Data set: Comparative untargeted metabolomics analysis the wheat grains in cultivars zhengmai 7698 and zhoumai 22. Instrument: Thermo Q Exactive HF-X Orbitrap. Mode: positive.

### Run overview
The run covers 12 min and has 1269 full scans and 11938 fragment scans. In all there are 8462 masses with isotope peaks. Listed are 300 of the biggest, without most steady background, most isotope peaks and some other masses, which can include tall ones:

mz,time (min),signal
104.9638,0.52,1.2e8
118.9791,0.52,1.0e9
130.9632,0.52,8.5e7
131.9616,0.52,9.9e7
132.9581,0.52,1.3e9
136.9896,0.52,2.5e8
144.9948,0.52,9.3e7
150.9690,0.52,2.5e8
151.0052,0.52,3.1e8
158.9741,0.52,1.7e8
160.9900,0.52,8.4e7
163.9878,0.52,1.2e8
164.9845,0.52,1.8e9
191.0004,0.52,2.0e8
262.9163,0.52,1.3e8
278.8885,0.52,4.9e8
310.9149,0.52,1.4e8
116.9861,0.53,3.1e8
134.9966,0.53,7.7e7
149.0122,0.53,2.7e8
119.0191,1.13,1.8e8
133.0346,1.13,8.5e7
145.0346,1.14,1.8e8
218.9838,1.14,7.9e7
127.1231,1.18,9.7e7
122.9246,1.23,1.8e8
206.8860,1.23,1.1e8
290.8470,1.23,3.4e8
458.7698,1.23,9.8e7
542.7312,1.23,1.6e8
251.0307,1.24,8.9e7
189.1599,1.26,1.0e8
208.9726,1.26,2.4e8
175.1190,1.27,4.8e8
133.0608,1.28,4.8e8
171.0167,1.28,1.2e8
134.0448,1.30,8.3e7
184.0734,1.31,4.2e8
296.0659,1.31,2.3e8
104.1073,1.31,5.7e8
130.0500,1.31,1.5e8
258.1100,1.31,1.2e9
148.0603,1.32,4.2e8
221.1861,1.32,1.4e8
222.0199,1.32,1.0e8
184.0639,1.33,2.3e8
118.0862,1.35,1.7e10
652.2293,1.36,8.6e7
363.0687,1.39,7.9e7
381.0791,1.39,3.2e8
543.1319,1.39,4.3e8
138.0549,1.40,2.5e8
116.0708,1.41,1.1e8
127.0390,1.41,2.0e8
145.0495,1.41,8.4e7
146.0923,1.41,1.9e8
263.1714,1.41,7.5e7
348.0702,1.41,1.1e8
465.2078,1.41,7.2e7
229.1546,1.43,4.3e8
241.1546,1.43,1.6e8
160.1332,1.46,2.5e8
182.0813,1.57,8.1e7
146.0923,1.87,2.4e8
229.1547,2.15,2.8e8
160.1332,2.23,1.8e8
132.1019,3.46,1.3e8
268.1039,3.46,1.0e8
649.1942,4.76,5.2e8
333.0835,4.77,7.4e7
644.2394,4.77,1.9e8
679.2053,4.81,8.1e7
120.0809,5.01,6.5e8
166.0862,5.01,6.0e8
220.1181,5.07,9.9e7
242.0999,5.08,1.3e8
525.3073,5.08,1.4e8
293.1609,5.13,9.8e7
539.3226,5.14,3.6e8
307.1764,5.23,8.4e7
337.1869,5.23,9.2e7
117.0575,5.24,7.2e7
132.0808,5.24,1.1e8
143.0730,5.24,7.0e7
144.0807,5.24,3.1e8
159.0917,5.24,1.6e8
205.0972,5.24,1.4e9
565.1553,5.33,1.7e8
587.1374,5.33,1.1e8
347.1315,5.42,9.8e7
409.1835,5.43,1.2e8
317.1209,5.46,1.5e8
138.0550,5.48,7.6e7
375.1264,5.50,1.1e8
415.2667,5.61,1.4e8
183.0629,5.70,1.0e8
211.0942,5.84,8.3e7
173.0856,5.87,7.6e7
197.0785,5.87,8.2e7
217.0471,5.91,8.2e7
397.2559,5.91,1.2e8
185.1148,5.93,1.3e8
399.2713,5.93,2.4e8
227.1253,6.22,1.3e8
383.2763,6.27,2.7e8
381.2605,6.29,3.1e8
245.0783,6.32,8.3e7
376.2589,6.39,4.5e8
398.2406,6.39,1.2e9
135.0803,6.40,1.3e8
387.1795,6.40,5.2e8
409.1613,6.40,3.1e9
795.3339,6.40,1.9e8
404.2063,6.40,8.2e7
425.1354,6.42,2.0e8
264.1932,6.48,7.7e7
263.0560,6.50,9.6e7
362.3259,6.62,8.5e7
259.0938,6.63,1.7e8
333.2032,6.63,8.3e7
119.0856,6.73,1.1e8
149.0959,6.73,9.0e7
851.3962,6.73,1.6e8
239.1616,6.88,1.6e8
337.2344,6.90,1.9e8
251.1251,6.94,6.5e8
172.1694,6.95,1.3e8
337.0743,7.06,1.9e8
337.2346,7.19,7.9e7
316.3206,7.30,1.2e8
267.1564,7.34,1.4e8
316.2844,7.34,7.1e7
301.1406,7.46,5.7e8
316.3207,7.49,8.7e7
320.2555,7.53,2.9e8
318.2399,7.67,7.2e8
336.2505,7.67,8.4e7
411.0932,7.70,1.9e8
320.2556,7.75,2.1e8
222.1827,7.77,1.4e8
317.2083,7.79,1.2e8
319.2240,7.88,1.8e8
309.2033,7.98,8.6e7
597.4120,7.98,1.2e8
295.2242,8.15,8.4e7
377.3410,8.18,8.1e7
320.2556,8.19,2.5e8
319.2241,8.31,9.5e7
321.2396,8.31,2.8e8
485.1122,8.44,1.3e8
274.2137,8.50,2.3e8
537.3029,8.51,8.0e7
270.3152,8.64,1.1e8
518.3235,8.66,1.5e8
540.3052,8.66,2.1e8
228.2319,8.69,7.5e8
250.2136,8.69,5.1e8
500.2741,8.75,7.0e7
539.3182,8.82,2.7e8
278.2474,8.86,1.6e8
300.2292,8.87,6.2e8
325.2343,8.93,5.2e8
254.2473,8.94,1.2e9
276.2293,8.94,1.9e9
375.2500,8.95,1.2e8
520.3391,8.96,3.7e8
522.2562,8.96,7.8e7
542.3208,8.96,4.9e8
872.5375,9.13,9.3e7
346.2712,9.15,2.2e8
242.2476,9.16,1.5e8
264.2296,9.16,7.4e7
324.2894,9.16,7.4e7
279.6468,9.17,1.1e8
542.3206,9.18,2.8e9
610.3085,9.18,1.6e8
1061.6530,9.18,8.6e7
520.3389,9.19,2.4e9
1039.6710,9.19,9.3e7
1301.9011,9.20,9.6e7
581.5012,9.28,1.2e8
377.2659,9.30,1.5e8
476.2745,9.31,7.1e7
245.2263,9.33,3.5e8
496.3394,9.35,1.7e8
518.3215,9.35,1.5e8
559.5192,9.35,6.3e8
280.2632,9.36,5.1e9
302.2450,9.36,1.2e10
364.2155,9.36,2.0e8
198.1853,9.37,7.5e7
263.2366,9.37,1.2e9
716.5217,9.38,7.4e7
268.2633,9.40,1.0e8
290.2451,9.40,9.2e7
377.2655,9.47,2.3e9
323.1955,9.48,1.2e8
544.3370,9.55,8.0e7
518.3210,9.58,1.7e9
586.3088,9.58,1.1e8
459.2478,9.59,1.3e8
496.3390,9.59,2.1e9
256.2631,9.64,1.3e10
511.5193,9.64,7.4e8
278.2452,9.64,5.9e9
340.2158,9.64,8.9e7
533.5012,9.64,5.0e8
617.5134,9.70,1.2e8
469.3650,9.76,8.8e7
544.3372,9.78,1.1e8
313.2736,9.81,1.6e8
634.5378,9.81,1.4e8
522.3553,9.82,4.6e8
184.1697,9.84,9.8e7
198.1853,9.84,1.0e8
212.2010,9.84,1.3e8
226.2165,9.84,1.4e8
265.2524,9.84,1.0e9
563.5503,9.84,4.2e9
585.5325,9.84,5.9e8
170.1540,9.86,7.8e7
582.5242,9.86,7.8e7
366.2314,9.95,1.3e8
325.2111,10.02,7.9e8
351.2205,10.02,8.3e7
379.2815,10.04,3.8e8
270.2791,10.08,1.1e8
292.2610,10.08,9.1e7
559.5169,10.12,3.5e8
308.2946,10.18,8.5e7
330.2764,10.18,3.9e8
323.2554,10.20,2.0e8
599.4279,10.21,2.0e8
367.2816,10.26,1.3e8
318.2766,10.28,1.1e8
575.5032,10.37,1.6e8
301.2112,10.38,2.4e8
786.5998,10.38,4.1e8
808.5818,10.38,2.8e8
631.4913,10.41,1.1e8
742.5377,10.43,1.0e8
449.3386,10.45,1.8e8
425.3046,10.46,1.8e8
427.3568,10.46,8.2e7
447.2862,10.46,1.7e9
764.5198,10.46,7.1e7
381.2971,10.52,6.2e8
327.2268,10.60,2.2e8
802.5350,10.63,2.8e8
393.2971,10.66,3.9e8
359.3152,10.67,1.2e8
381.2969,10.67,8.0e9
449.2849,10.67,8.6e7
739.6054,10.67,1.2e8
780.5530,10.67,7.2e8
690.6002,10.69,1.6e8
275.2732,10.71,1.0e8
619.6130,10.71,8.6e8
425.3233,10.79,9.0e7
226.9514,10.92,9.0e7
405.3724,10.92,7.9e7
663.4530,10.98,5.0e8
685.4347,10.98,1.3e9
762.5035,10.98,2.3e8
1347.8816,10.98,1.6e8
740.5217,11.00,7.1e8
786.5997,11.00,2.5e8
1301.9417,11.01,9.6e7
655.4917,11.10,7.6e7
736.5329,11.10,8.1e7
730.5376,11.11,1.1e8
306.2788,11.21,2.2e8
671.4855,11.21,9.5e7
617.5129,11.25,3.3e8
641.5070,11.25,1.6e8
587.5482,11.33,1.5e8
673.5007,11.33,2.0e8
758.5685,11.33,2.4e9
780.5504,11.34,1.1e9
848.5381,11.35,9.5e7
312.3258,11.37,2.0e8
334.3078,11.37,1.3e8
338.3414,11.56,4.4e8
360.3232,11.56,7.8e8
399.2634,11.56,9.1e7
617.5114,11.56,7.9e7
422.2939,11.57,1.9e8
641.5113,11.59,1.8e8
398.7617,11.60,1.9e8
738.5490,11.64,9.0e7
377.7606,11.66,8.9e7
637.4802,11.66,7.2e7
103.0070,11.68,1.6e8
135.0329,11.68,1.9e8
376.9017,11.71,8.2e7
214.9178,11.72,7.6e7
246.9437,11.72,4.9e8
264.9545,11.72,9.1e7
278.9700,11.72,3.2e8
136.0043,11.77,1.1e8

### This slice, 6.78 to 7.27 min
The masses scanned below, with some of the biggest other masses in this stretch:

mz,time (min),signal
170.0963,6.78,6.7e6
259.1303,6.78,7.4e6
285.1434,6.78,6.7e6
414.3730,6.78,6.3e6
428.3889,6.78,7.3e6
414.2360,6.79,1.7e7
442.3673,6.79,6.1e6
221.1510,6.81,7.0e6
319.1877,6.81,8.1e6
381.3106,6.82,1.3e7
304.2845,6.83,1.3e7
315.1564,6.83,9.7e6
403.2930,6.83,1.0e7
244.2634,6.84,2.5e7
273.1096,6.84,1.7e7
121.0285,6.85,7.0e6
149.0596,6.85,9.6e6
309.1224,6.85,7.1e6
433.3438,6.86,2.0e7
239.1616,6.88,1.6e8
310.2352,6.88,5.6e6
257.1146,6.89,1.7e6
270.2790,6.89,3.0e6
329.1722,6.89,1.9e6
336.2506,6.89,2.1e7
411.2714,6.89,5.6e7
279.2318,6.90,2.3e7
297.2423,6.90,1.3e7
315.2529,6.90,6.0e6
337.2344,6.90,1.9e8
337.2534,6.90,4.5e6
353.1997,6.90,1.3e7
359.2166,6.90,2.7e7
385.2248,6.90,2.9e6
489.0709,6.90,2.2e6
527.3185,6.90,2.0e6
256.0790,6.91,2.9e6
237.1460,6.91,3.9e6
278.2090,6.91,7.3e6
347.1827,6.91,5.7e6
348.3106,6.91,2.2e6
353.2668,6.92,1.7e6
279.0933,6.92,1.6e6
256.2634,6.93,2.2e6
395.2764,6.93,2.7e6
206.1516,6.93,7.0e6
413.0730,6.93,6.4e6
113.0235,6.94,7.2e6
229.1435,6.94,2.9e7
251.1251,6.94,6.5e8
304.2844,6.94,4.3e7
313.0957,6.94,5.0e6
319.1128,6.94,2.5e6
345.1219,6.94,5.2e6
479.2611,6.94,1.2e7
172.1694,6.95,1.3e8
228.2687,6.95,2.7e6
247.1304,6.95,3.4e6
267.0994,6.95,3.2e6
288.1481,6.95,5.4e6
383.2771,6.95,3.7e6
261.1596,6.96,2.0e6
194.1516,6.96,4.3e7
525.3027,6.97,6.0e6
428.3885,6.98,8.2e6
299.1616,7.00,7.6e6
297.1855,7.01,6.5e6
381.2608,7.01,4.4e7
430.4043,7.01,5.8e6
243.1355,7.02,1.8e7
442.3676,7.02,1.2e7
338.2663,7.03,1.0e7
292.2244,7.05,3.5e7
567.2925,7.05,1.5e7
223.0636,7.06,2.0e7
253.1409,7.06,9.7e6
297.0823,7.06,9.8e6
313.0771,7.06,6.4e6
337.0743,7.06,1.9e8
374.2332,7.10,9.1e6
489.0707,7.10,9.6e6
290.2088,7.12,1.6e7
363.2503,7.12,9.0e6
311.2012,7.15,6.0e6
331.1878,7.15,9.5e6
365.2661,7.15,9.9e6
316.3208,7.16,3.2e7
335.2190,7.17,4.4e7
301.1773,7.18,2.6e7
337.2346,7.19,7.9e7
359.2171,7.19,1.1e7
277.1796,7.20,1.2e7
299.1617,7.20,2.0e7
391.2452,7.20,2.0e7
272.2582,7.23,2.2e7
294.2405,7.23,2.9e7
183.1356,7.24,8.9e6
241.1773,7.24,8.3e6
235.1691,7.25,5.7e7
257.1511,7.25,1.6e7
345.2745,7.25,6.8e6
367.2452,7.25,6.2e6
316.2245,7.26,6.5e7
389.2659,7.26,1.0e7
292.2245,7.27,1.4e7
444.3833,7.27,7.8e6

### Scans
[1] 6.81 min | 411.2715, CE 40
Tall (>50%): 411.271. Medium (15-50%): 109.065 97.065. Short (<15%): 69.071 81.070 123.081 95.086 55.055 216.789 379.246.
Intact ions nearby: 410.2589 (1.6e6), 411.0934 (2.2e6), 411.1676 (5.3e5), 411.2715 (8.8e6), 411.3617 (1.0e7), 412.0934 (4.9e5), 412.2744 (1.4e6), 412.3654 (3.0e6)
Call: Fragments with one fitting formula: 109.065 C7H9O+, 97.065 C6H9O+, 95.086 C7H11+, 81.070 C6H9+, 69.071 C5H9+. Candidate ion formulas, none certain: C21H40NaO6+, score 0.11. The spectrum may be mixed.

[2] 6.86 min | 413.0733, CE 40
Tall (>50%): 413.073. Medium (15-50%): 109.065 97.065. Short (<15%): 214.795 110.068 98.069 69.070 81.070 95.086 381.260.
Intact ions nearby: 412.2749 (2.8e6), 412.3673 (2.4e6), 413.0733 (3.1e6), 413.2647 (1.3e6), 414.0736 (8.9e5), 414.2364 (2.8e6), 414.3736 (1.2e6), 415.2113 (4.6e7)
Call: Fragments with one fitting formula: 109.065 C7H9O+, 97.065 C6H9O+, 95.086 C7H11+, 81.070 C6H9+, 69.070 C5H9+. The spectrum may be mixed.

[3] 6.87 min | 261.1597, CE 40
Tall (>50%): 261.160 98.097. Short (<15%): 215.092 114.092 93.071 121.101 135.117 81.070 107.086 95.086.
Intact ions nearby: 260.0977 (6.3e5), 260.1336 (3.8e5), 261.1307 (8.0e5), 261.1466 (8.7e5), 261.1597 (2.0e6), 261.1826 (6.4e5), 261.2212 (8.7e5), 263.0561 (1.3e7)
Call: Peaks explained: 121.101 C9H13+, 114.092 C6H12NO+, 98.097 C6H12N+, 93.071 C7H9+. Likely formula C15H20N2O2 ([M+H]+, ion C15H21N2O2+). Confidence 0.76. The spectrum may be mixed.

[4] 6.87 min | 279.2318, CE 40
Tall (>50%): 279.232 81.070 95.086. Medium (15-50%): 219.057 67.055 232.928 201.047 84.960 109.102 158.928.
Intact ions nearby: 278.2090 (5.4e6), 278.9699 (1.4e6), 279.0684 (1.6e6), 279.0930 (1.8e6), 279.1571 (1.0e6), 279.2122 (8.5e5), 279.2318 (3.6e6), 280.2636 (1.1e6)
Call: Fragments: 109.102 C8H13+, 95.086 C7H11+, 81.070 C6H9+, 67.055 C5H7+. Composition C18H31O2+; not identified further. Confidence 1.00.

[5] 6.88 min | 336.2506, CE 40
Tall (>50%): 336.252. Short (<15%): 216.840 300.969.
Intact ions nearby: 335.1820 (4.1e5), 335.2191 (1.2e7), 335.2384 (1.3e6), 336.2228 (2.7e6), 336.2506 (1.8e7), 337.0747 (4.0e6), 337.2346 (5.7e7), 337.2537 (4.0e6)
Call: Tentative composition C18H35NNaO3+. This scan alone may not settle the call.

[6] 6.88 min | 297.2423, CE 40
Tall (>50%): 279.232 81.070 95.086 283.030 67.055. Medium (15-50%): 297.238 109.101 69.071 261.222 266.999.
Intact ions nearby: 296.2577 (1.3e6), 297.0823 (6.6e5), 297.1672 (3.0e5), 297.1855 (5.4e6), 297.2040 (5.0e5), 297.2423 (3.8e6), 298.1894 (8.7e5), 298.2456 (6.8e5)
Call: Fragment formulas: 279.232 C18H31O2+, 109.101 C8H13+, 95.086 C7H11+, 81.070 C6H9+, 69.071 C5H9+, 67.055 C5H7+. Composition C18H33O3+; not identified further. Confidence 1.00.

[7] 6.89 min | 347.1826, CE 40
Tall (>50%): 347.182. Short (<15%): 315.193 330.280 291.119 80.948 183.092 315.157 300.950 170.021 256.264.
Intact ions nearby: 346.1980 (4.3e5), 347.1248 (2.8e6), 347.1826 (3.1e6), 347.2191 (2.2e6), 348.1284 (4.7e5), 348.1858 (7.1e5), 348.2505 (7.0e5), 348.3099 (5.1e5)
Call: Losses from the precursor: CH4O to 315.157. Tentative composition C18H28NaO5+. Possibly formed in the source. The spectrum may be mixed.

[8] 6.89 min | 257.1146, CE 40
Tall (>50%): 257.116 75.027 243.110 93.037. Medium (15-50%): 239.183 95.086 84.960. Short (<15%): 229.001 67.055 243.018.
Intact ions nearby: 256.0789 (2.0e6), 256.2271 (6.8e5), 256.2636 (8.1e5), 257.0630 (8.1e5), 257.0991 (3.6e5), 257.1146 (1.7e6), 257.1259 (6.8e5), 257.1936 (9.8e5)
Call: Tentative composition C14H18NaO3+. Another ion of the same compound would help confirm this. The spectrum may be mixed.

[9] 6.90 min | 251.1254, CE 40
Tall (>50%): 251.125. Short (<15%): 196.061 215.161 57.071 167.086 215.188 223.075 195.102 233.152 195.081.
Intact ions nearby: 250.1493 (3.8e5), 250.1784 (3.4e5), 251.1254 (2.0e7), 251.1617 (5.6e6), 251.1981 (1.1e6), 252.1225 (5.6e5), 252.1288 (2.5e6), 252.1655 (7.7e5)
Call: Composition C12H20NaO4+; not identified further. Another ion of the same compound would help confirm this.

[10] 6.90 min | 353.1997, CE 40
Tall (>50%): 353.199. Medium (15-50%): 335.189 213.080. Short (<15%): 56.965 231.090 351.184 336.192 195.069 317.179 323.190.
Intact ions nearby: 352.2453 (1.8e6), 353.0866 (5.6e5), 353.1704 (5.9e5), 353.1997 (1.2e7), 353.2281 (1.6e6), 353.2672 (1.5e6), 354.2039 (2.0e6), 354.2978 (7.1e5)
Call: Probably not a sample metabolite as such: calcium adduct ion, CaC18H33O4+. Confidence 0.55.

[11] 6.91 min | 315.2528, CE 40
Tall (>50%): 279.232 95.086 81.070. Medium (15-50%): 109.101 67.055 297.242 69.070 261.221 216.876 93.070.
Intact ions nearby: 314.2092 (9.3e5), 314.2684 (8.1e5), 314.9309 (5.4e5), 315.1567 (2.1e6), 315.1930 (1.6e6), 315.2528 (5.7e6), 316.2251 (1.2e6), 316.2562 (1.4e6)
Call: Losses from the precursor: H2O to 297.242, 2 H2O to 279.232, 3 H2O to 261.221. A weak lead: FA 18:1;O2, C18H34O4, [M+H]+. Confidence 0.53.

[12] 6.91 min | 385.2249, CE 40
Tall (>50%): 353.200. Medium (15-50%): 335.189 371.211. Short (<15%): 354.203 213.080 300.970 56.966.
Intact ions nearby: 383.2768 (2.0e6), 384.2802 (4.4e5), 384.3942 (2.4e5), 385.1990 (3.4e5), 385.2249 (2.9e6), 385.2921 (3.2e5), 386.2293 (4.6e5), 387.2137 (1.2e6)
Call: Losses from the precursor: CH4O to 353.200. Candidate ion formulas, none certain: C20H34ClN2O3+, score 0.10.

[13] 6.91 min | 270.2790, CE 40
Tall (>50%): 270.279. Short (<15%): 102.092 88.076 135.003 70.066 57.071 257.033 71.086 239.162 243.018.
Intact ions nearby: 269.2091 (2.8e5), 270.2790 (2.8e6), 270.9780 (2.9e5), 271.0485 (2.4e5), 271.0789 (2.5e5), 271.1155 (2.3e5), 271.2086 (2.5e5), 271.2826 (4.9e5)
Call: Peaks explained: 102.092 C5H12NO+, 88.076 C4H10NO+, 70.066 C4H8N+, 57.071 C4H9+. Composition C17H36NO+; not identified further. Confidence 0.99.

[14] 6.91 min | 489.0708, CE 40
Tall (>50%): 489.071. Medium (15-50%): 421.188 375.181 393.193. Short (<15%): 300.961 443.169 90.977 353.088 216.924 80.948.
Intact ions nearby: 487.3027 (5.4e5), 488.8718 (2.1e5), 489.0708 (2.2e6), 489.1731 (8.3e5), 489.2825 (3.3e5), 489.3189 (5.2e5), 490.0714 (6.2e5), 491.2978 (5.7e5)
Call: Reads as inorganic or metal-containing ion. This scan alone may not settle the call. Confidence 0.78.

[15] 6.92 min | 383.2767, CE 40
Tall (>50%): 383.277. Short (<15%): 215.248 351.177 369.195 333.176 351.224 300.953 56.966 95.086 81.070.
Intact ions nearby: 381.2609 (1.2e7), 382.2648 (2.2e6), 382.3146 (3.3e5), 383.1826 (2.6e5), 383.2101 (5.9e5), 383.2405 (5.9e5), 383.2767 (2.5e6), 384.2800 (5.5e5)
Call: Fragments with one fitting formula: 95.086 C7H11+, 81.070 C6H9+.

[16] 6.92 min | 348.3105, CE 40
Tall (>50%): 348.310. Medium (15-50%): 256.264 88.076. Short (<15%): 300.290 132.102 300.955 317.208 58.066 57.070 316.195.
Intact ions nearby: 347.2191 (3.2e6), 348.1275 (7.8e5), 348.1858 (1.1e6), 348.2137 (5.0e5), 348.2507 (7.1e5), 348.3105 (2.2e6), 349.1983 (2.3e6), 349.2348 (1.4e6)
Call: Fragments: 300.290 C18H38NO2+, 256.264 C16H34NO+, 88.076 C4H10NO+. Composition C19H42NO4+; not identified further. Confidence 0.97.

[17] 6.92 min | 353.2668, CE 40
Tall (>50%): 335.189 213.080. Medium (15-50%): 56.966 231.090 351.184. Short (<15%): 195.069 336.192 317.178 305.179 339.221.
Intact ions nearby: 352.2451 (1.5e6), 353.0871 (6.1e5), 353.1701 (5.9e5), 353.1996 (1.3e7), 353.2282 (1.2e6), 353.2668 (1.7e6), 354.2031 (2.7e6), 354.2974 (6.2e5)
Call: Composition C19H38NaO4+; not identified further. Another ion of the same compound would help confirm this. The spectrum may be mixed.

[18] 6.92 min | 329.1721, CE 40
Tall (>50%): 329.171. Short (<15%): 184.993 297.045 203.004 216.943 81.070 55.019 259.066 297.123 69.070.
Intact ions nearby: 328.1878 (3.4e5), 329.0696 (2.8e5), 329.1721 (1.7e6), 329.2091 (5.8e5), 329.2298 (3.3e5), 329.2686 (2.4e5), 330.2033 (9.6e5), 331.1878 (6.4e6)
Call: Fragments with one fitting formula: 81.070 C6H9+, 69.070 C5H9+, 55.019 C3H3O+.

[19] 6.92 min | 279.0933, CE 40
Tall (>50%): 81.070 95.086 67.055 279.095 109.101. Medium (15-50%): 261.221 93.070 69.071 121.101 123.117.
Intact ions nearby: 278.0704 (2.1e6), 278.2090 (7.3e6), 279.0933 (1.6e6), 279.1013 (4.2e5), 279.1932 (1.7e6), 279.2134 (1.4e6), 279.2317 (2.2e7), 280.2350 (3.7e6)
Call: Composition C18H16OP+; not identified further. The spectrum may be mixed.

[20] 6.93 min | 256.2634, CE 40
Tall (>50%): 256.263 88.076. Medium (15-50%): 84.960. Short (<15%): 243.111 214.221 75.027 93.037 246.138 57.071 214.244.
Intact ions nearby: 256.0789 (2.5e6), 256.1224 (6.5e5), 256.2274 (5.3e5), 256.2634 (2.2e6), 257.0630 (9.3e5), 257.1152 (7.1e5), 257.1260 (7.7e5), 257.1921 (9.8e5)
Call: Peaks explained: 88.076 C4H10NO+, 57.071 C4H9+. Tentatively Palmitamide, CCCCCCCCCCCCCCCC(N)=O or a related isomer (C16H33NO, [M+H]+). The spectrum may be mixed.

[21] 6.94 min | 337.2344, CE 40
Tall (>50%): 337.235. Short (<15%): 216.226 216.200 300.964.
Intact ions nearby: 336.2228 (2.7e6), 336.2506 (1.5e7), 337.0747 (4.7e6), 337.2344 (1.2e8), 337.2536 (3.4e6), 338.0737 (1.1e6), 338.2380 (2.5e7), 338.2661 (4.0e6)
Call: Comes out with scan 11, and the two masses fit one molecule, C18H34O4, as [M+H]+ there and [M+Na]+ here. So this ion is probably C18H34NaO4+.

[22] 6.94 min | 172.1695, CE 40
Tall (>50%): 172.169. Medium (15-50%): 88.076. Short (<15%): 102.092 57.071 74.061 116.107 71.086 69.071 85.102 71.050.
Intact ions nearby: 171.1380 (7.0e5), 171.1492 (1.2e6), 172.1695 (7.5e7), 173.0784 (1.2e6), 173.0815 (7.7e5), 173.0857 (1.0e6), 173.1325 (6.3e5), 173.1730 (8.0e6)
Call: Losses from the precursor: C4H8 to 116.107. Assigned ions: 102.092 C5H12NO+, 88.076 C4H10NO+. Likely Decanamide, CCCCCCCCCC(N)=O (C10H21NO, [M+H]+). Confidence 0.74. Likely class: Fatty Acyls.
Structure candidates for C10H21NO [M+H]+, most likely first:
- Decanamide, CCCCCCCCCC(N)=O, p=0.74
- not listed, p=0.26

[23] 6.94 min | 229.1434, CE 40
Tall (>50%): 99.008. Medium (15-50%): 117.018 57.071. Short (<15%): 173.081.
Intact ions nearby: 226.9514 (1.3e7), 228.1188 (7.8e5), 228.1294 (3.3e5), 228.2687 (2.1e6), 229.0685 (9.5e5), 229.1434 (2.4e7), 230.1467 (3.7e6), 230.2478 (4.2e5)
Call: Comes out with scan 9, and together they fit one molecule, C12H20O4, as [M+Na]+ there and [M+H]+ here. That would make the ion C12H21O4+.

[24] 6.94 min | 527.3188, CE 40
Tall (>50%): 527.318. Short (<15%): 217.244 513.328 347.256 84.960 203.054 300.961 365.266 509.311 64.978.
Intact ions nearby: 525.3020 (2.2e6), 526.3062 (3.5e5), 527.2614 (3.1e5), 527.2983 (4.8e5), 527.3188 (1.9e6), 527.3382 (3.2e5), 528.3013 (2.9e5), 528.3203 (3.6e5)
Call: Losses from the precursor: H2O to 509.311, C6H10O5 to 365.266, C6H12O6 to 347.256. Assigned ions: 365.266 C20H38NaO4+, 347.256 C20H36NaO3+, 203.054 C6H12NaO6+. Tentative composition C26H48NaO9+.

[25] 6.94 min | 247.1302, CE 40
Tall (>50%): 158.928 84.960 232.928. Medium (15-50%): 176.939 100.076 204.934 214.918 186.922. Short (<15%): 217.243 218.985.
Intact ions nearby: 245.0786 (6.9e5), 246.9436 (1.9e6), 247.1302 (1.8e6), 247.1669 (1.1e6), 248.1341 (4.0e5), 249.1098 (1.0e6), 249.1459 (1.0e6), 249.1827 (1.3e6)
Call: Fragments with one fitting formula: 100.076 C5H10NO+. The spectrum may be mixed.

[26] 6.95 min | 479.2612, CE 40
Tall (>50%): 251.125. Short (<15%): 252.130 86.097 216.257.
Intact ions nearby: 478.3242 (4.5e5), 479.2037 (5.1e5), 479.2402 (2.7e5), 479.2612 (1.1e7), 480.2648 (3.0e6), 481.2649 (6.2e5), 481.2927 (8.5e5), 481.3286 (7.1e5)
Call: Appears at about the same time as scan 23, and the two masses fit one molecule, C12H20O4, as [M+H]+ there and [2M+Na]+ here. That would make the ion C24H40NaO8+.

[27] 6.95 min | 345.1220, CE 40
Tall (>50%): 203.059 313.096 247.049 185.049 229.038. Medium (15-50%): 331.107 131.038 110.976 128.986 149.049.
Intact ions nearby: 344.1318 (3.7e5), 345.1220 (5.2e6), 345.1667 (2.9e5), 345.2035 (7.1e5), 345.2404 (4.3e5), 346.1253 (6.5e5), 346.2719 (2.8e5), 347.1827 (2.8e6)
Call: Probably not a sample metabolite as such: calcium adduct ion, CaC14H25O7+. Confidence 0.59.

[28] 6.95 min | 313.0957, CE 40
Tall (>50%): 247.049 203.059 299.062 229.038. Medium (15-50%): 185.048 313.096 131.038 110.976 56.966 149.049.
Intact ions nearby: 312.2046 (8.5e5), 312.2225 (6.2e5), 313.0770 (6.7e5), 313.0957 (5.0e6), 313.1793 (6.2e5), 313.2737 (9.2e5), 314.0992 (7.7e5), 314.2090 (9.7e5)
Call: Unknown.

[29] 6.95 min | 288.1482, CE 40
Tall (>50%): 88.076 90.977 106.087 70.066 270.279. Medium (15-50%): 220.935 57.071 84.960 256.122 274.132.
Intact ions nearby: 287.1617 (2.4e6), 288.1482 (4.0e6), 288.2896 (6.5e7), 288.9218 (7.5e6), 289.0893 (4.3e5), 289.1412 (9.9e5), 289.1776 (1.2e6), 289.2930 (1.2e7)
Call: Fragments with one fitting formula: 106.087 C4H12NO2+, 88.076 C4H10NO+, 70.066 C4H8N+, 57.071 C4H9+. The spectrum may be mixed.

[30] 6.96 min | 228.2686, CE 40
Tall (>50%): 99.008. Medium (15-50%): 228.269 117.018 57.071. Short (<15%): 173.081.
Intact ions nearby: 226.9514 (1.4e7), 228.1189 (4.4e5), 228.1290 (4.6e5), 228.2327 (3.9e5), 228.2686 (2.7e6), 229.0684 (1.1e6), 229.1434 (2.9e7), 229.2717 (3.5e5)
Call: Tentative composition C15H34N+. Much of the strong signal is not assigned to this ion.

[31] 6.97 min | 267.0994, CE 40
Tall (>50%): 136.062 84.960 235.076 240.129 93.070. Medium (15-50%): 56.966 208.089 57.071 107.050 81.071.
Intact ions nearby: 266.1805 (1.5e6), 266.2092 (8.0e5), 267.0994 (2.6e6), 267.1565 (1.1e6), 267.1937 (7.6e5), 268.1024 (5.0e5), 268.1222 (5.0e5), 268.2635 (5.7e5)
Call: Elutes with scan 23, and the two masses fit one molecule, C12H20O4, as [M+H]+ there and [M+K]+ here. That would make the ion C12H20KO4+.

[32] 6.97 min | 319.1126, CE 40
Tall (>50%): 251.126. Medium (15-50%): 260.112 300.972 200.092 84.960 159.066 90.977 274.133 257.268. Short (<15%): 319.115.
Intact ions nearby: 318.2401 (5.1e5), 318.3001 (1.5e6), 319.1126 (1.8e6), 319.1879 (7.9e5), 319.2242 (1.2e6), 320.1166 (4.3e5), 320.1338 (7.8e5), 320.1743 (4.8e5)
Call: Not annotated. The spectrum may be mixed.

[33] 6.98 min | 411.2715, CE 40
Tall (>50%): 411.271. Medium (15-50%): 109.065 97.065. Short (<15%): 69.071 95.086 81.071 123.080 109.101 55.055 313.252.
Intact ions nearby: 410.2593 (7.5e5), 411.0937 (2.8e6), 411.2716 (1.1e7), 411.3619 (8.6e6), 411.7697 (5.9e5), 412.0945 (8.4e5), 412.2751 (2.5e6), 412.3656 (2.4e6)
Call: Fragments with one fitting formula: 109.101 C8H13+, 97.065 C6H9O+, 95.086 C7H11+, 81.071 C6H9+, 69.071 C5H9+. Candidate ion formulas, none certain: C27H39OS+, score 0.13; C21H40NaO6+, score 0.11. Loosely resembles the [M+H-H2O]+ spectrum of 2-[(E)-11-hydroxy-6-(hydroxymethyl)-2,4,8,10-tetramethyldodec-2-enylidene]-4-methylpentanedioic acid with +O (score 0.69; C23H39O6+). The spectrum may be mixed.

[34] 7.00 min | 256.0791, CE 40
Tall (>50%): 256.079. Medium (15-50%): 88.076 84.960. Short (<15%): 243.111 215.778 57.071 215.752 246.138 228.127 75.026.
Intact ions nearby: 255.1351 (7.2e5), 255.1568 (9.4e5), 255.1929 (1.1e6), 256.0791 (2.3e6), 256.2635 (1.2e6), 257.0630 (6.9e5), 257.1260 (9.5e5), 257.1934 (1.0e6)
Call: Fragments with one fitting formula: 88.076 C4H10NO+, 57.071 C4H9+.

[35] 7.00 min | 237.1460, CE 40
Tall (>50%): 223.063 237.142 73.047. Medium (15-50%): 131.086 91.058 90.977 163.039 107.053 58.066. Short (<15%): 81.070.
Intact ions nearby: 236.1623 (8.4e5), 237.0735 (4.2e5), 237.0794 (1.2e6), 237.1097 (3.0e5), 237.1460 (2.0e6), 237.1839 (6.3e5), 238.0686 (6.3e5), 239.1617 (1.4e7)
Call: Fragments: 131.086 C10H11+, 81.070 C6H9+. Tentative composition C12H22NaO3+. The spectrum may be mixed.

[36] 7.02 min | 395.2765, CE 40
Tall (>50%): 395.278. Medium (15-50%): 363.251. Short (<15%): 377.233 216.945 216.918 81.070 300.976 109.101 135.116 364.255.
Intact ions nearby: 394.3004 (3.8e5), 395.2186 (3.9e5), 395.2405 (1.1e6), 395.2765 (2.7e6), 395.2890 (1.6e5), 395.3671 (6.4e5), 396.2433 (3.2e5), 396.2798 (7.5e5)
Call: Losses from the precursor: CH4O to 363.251. Fragments with one fitting formula: 109.101 C8H13+, 81.070 C6H9+.

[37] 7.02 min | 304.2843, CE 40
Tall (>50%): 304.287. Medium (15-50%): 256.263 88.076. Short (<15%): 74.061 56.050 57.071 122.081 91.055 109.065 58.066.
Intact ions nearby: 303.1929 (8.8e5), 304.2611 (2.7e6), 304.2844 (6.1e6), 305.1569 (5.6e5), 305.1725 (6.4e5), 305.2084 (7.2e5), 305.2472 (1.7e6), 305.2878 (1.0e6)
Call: Fragment formulas: 256.263 C16H34NO+, 88.076 C4H10NO+, 74.061 C3H8NO+, 56.050 C3H6N+. Tentatively N,N-bis(2-hydroxyethyl)tridecan-1-amine oxide, CCCCCCCCCCCCC[N+]([O-])(CCO)CCO or a related isomer (C17H37NO3, [M+H]+). Confidence 0.52. Likely class: Organonitrogen compounds.

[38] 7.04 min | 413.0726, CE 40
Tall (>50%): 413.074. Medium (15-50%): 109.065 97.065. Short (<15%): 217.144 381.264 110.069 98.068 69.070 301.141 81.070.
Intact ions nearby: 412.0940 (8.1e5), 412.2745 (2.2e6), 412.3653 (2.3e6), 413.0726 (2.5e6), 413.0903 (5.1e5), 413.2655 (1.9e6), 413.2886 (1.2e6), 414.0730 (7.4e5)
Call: Fragments with one fitting formula: 109.065 C7H9O+, 97.065 C6H9O+, 81.070 C6H9+, 69.070 C5H9+. The spectrum may be mixed.

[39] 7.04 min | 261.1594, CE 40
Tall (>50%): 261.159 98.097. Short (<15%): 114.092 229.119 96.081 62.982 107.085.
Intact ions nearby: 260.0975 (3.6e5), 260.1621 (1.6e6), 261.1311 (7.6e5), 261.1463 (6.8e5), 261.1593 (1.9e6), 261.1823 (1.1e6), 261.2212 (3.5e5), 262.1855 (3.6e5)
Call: Fragment formulas: 114.092 C6H12NO+, 98.097 C6H12N+. Likely formula C15H20N2O2 ([M+H]+, ion C15H21N2O2+). Confidence 0.85. The spectrum may be mixed.
Structure candidates for C15H20N2O2 [M+H]+, most likely first:
- Baptifoline, O=c1cccc2n1CC1CC2CN2CCC(O)CC12, p=0.06
- O=c1cccc2n1CC1CC2CN2CCCCC12O, p=0.06
- not listed, p=0.88

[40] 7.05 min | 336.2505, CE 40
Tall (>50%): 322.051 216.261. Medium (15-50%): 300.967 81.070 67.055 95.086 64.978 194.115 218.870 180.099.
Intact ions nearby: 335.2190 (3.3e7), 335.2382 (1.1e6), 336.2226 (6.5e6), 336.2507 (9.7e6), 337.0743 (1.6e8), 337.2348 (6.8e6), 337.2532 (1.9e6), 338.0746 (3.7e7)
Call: Fragments with one fitting formula: 95.086 C7H11+, 81.070 C6H9+, 67.055 C5H7+.

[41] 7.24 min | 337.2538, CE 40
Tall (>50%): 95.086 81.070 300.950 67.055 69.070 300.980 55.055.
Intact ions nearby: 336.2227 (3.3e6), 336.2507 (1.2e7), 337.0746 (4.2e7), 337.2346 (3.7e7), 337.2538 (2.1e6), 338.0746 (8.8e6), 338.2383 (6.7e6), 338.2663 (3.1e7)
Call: Tentative composition C24H33O+. Possibly formed in the source. Confidence 0.84. The spectrum may be mixed.

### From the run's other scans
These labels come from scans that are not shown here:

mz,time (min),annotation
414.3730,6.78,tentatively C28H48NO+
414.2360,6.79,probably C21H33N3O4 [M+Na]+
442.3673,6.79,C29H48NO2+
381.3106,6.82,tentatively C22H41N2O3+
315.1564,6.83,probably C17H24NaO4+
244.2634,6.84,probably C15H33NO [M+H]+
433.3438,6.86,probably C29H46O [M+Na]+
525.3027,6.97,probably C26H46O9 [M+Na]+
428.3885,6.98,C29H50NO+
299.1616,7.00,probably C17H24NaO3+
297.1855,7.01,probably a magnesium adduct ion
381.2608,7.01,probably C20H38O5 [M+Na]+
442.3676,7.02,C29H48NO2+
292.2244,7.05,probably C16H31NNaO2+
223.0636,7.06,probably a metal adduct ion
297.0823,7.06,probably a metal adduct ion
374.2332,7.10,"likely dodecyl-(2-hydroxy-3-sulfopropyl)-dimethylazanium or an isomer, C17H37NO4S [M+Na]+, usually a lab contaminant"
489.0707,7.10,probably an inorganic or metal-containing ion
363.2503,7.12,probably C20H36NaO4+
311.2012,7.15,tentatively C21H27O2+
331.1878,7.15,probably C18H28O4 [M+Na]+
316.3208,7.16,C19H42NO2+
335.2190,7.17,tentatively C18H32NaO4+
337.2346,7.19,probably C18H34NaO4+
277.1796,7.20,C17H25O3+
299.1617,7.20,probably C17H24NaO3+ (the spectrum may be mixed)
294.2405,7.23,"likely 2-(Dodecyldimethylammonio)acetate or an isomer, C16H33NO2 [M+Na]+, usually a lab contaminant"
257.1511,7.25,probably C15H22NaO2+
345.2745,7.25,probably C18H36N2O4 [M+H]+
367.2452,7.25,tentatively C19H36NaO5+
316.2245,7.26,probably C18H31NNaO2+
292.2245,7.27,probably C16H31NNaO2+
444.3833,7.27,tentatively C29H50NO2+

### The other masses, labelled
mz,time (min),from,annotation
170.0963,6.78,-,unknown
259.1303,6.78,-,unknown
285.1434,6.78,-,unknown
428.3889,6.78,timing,probably [M+NH4]+ of the molecule that gives 433.3438 (C29H46O)
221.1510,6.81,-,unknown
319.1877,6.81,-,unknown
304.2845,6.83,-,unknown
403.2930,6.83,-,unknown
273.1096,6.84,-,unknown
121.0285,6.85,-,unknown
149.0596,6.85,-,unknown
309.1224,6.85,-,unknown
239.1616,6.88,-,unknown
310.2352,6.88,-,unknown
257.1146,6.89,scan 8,tentatively C14H18NaO3+ (the spectrum may be mixed)
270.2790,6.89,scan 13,C17H36NO+
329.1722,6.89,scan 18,unknown
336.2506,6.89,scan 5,tentatively C18H35NNaO3+
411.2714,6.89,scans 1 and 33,unknown
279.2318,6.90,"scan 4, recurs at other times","C18H31O2+ (perhaps background, or a peak's tail)"
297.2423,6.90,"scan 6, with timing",probably [M+H-H2O]+ of the molecule that gives 315.2529 (tentatively FA 18:1;O2)
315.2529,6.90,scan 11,"tentatively FA 18:1;O2, C18H34O4 [M+H]+"
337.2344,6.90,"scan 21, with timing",probably [M+Na]+ of the molecule that gives 315.2529 (tentatively FA 18:1;O2)
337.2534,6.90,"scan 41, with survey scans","probably an isotope peak of 336.2506, and not the ion that its scan alone suggests"
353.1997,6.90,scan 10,probably a calcium adduct ion
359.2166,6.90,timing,probably [M+2Na-H]+ of the molecule that gives 315.2529 (tentatively FA 18:1;O2)
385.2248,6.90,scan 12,unknown
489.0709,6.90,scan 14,probably an inorganic or metal-containing ion
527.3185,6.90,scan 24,tentatively C26H48NaO9+
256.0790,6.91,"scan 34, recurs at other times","unknown (perhaps background, or a peak's tail)"
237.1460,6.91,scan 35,tentatively C12H22NaO3+ (the spectrum may be mixed)
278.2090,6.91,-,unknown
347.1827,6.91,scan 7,tentatively C18H28NaO5+ (the spectrum may be mixed)
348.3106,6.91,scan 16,C19H42NO4+
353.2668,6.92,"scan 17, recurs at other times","probably C19H38NaO4+ (the spectrum may be mixed) (perhaps background, or a peak's tail)"
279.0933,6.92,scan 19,probably C18H16OP+ (the spectrum may be mixed)
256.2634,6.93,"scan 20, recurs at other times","tentatively Palmitamide or an isomer, C16H33NO [M+H]+ (the spectrum may be mixed), usually a lab contaminant (perhaps background, or a peak's tail)"
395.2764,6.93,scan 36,unknown
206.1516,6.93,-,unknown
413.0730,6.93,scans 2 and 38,unknown
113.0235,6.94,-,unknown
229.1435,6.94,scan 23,probably C12H20O4 [M+H]+
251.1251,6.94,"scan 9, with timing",probably [M+Na]+ of the molecule that gives 229.1435 (C12H20O4)
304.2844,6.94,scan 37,"tentatively N,N-bis(2-hydroxyethyl)tridecan-1-amine oxide or an isomer, C17H37NO3 [M+H]+, usually a lab contaminant"
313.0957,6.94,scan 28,unknown
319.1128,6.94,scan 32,unknown
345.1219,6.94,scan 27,probably a calcium adduct ion
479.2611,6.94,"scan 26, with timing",probably [2M+Na]+ of the molecule that gives 229.1435 (C12H20O4)
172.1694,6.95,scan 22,"likely Decanamide, C10H21NO [M+H]+"
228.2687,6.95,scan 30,tentatively C15H34N+ (the spectrum may be mixed)
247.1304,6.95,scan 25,unknown
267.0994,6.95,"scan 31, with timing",probably [M+K]+ of the molecule that gives 229.1435 (C12H20O4)
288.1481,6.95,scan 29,unknown
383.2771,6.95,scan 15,unknown
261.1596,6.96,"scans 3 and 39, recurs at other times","probably C15H20N2O2 [M+H]+ (the spectrum may be mixed) (perhaps background, or a peak's tail)"
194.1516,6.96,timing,probably [M+Na]+ of the molecule that gives 172.1694 (likely Decanamide)
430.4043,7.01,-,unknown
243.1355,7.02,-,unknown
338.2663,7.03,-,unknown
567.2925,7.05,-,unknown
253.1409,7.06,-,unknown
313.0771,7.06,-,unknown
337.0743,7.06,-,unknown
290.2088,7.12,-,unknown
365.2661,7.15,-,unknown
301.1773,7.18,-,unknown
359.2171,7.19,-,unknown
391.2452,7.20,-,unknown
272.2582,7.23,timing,"probably [M+H]+ of the molecule that gives 294.2405 (likely 2-(Dodecyldimethylammonio)acetate or an isomer), usually a lab contaminant"
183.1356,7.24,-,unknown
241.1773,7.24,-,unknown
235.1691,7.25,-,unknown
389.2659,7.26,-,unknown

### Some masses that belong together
- At 6.86 min, 2 masses probably come from one molecule, C29H46O: 433.3438 [M+Na]+ and 428.3889 [M+NH4]+.
- At 6.90 min, 4 masses probably come from one molecule, tentatively FA 18:1;O2 (C18H34O4): 315.2529 [M+H]+, 337.2344 [M+Na]+, 297.2423 [M+H-H2O]+ and 359.2166 [M+2Na-H]+.
- At 6.94 min, 4 masses probably come from one molecule, C12H20O4: 229.1435 [M+H]+, 251.1251 [M+Na]+, 267.0994 [M+K]+ and 479.2611 [2M+Na]+.
- At 6.95 min, 2 masses probably come from one molecule, likely Decanamide (C10H21NO): 172.1694 [M+H]+ and 194.1516 [M+Na]+.
- At 7.23 min, 2 masses probably come from one molecule, likely 2-(Dodecyldimethylammonio)acetate or an isomer (C16H33NO2), usually a lab contaminant: 294.2405 [M+Na]+ and 272.2582 [M+H]+.